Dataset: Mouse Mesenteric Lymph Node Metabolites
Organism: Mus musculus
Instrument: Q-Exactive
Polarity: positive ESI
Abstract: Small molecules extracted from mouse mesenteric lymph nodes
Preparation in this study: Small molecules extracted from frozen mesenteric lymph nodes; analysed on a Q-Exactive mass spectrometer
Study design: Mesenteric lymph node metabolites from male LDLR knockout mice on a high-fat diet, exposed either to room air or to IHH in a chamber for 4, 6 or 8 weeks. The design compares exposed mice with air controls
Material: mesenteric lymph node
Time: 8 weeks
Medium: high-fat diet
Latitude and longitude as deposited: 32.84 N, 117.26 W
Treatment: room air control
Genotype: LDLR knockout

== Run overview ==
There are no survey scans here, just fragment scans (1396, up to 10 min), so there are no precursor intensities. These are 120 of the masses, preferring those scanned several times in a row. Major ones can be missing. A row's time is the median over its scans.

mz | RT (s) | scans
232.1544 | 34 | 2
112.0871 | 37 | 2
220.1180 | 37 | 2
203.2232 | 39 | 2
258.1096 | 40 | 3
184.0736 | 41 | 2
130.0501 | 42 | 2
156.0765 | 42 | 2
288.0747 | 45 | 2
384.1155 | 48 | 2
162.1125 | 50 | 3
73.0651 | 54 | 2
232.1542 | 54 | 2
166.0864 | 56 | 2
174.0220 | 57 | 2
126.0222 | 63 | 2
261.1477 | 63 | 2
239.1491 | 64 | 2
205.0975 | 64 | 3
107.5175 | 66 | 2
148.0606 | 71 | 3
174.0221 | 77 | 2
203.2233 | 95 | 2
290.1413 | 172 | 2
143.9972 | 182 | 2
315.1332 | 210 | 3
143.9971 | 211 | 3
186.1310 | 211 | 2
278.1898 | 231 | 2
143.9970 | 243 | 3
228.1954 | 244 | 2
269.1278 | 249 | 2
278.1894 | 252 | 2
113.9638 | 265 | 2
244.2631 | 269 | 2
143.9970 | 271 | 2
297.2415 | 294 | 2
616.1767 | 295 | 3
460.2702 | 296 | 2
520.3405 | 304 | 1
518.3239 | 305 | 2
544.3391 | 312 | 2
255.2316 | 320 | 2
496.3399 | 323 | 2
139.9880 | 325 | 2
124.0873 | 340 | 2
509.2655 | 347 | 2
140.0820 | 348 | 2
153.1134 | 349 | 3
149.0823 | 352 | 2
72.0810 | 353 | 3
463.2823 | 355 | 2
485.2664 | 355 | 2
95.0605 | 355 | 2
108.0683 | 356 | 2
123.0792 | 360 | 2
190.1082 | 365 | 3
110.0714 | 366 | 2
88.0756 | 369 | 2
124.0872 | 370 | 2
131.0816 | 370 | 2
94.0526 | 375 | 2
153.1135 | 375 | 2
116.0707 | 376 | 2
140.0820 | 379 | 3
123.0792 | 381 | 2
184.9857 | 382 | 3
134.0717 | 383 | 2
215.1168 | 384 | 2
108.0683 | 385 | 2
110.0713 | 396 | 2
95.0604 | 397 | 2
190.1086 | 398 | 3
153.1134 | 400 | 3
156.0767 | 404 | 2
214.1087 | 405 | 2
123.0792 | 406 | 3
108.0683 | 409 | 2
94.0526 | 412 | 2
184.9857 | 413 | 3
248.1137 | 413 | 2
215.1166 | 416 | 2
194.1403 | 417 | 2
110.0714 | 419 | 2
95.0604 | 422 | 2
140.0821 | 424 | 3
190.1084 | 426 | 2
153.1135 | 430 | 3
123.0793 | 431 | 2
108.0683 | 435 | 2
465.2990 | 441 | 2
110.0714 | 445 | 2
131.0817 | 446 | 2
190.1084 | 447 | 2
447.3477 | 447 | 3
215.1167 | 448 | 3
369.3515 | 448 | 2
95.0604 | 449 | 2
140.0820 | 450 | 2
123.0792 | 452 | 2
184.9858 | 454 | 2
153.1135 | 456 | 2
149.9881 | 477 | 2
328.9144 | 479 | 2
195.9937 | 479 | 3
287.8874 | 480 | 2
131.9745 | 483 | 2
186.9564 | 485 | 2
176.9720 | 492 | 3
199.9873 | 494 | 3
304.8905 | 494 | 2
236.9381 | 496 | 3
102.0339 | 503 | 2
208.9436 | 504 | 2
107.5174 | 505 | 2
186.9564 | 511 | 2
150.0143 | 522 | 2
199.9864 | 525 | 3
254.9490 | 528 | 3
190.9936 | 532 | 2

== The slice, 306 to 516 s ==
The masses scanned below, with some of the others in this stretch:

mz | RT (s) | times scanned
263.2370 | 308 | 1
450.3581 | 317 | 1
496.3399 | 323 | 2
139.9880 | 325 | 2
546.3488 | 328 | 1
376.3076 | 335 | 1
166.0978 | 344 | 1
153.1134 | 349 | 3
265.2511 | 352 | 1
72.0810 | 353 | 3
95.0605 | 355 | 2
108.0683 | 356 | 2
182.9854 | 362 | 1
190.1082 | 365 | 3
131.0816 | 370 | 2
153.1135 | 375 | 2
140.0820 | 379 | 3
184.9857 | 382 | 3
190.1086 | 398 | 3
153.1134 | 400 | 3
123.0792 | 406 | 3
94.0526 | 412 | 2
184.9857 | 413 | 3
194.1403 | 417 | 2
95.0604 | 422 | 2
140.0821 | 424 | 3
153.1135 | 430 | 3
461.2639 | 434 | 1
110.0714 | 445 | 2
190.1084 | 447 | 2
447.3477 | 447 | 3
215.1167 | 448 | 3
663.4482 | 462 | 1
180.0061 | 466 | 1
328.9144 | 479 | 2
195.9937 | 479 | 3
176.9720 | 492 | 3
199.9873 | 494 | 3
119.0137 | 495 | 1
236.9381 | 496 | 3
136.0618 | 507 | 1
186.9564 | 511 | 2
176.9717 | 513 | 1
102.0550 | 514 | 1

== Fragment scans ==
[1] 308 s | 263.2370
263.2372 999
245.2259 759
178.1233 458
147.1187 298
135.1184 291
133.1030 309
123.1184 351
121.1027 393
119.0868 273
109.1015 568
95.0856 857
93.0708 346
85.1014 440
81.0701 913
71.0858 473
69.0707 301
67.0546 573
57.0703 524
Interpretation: Fragment formulas: 245.2259 C18H29+, 95.0856 C7H11+, 81.0701 C6H9+. Composition C18H31O+; not identified further. (p = 1.00)

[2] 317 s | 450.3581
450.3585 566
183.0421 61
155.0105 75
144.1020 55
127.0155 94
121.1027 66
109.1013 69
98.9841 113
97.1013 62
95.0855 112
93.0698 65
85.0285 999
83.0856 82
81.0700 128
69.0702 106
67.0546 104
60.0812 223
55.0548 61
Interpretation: C27H48NO4+; most likely C27H48NO4 as [M]+. No structure assigned. This scan alone may not settle the call. (p = 0.72)

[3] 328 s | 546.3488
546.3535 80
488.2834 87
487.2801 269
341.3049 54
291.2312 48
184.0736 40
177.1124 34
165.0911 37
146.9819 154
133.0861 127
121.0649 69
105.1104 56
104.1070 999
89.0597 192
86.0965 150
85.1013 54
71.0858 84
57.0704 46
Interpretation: Peaks explained: 487.2801 C23H45NaO7P+, 146.9819 C2H5NaO4P+, 121.0649 C8H9O+, 104.1070 C5H14NO+, 86.0965 C5H12N+, 71.0858 C5H11+. A weak lead: LPC 18:0, C26H54NO7P, [M+Na]+. (p = 0.59)

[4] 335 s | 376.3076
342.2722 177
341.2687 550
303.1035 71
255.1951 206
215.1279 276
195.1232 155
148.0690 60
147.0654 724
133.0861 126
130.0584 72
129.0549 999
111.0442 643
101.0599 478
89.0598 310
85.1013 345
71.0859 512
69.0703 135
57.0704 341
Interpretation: C20H42NO5+; most likely C20H38O5 as [M+NH4]+. No structure assigned. This scan alone may not settle the call. (p = 0.78)

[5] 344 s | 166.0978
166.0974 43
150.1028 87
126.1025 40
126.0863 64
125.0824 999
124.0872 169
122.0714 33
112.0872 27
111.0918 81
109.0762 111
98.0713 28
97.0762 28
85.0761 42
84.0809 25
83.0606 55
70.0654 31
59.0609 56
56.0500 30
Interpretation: Tentative composition C8H12N3O+. This ion alone may not settle the call.

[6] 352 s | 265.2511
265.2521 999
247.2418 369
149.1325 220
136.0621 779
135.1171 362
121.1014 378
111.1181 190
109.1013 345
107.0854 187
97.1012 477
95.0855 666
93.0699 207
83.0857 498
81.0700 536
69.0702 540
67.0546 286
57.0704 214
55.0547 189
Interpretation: Peaks explained: 121.1014 C9H13+, 97.1012 C7H13+, 95.0855 C7H11+, 83.0857 C6H11+, 81.0700 C6H9+, 69.0702 C5H9+. Composition C18H33O+; not identified further. (p = 1.00)

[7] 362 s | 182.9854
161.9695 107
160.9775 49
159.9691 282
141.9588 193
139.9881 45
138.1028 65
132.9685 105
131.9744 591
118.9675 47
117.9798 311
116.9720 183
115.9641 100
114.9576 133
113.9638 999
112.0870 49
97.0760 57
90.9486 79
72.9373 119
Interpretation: Reads as inorganic or metal-containing ion. (p = 0.80)

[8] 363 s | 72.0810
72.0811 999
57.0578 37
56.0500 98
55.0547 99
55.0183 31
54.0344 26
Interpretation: Assigned product ions: 56.0500 C3H6N+, 55.0547 C4H7+. C4H10N+; most likely C4H9N as [M+H]+. No structure assigned. (p = 0.91).
Candidates for C4H9N [M+H]+, with the chance of each: 43% Pyrrolidine, C1CCNC1; 8% 3-Buten-1-amine, C=CCCN; 3% cyclopropyl(methanidyl)azanium, [CH2-][NH2+]C1CC1; 46% other

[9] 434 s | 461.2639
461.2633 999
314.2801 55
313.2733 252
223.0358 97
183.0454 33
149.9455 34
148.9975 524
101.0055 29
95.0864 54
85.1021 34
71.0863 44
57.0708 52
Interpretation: Assigned ions: 313.2733 C19H37O3+, 148.9975 C2H7NaO4P+. [M+Na]+ of C21H43O7P; a weak lead is CCCCCCCCCCCCCCCC(=O)OCC(O)COP(=O)(O)OCC or something close to it. (p = 0.53)

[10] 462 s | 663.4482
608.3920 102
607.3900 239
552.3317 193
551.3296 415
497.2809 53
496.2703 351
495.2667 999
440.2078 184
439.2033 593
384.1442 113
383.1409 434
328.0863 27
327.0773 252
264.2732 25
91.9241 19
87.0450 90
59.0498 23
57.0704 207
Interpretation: Peaks explained: 607.3900 C38H56O4P+, 551.3296 C34H48O4P+, 495.2667 C30H40O4P+, 439.2033 C26H32O4P+, 383.1409 C22H24O4P+, 327.0773 C18H16O4P+. [M+H]+ of C42H63O4P, probably Tris(2,4-di-tert-butylphenyl)phosphate, CC(C)(C)c1ccc(OP(=O)(Oc2ccc(C(C)(C)C)cc2C(C)(C)C)Oc2ccc(C(C)(C)C)cc2C(C)(C)C)c(C(C)(C)C)c1. (p = 0.82). Likely class: Organic phosphoric acids and derivatives.
Candidates for C42H63O4P [M+H]+, with the chance of each: 82% Tris(2,4-di-tert-butylphenyl)phosphate, CC(C)(C)c1ccc(OP(=O)(Oc2ccc(C(C)(C)C)cc2C(C)(C)C)Oc2ccc(C(C)(C)C)cc2C(C)(C)C)c(C(C)(C)C)c1; 18% other

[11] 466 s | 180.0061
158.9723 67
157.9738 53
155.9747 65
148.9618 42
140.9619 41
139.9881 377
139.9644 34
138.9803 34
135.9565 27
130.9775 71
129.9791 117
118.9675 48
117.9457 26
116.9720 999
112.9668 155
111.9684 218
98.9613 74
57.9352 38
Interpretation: Reads as inorganic or metal-containing ion. (p = 0.80)

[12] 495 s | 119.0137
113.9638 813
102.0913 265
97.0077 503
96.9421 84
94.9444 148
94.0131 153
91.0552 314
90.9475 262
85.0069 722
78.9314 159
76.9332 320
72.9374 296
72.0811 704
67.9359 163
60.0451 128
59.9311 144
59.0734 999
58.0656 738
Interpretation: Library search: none. No formula scored well.

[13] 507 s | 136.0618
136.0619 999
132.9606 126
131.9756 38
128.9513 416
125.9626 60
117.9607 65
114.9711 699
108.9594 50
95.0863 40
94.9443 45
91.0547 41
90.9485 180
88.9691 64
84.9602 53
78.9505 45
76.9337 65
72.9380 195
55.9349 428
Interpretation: Tentative composition C5H6N5+. This spectrum alone may not be enough to confirm it. Some main peaks are unassigned, so the spectrum may be mixed.

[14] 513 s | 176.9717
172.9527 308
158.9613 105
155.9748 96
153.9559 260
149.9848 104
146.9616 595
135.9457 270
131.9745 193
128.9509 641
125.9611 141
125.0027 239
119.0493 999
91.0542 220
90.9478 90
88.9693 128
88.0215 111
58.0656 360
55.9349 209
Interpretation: Reads as inorganic or metal-containing ion. (p = 0.80)

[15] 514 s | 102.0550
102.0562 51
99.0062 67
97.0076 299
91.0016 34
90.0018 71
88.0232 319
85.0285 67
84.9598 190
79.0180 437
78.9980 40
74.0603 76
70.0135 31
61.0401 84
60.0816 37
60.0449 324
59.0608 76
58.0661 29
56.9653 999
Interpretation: Peaks explained: 85.0285 C4H5O2+, 74.0603 C3H8NO+, 60.0449 C2H6NO+. Tentative composition C4H8NO2+. Some main peaks are unassigned, so the spectrum may be mixed.

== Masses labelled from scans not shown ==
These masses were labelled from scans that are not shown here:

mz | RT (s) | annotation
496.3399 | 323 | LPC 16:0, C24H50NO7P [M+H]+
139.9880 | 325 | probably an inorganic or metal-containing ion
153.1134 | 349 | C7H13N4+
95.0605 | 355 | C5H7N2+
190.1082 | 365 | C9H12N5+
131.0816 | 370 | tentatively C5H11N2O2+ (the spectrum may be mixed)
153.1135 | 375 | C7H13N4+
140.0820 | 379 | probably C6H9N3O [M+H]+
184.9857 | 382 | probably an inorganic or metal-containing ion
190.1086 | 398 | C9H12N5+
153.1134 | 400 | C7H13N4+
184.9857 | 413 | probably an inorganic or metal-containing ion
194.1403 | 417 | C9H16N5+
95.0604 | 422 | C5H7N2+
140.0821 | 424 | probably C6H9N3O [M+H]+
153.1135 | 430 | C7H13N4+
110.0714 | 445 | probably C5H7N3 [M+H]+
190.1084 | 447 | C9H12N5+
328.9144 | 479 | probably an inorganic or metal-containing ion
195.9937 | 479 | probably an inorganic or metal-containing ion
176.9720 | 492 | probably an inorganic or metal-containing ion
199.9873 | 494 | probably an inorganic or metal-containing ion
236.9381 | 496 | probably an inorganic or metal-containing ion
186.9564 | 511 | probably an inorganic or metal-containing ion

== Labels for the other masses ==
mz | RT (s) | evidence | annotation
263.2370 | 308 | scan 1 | C18H31O+
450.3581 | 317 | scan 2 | probably C27H48NO4 [M]+
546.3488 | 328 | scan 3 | tentatively LPC 18:0, C26H54NO7P [M+Na]+
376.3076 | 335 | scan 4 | probably C20H38O5 [M+NH4]+
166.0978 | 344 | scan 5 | tentatively C8H12N3O+
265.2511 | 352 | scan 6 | C18H33O+
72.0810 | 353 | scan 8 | probably C4H9N [M+H]+
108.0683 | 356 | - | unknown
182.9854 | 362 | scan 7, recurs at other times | probably an inorganic or metal-containing ion (perhaps background, or a peak's tail)
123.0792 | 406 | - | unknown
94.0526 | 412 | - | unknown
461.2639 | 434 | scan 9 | tentatively CCCCCCCCCCCCCCCC(=O)OCC(O)COP(=O)(O)OCC or an isomer, C21H43O7P [M+Na]+
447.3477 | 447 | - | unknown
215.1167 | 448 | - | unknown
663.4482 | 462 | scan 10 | likely Tris(2,4-di-tert-butylphenyl)phosphate, C42H63O4P [M+H]+, usually a lab contaminant
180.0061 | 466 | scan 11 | probably an inorganic or metal-containing ion
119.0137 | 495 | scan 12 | unknown
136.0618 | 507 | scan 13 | tentatively C5H6N5+ (the spectrum may be mixed)
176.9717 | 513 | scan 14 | probably an inorganic or metal-containing ion
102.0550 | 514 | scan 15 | tentatively C4H8NO2+ (the spectrum may be mixed)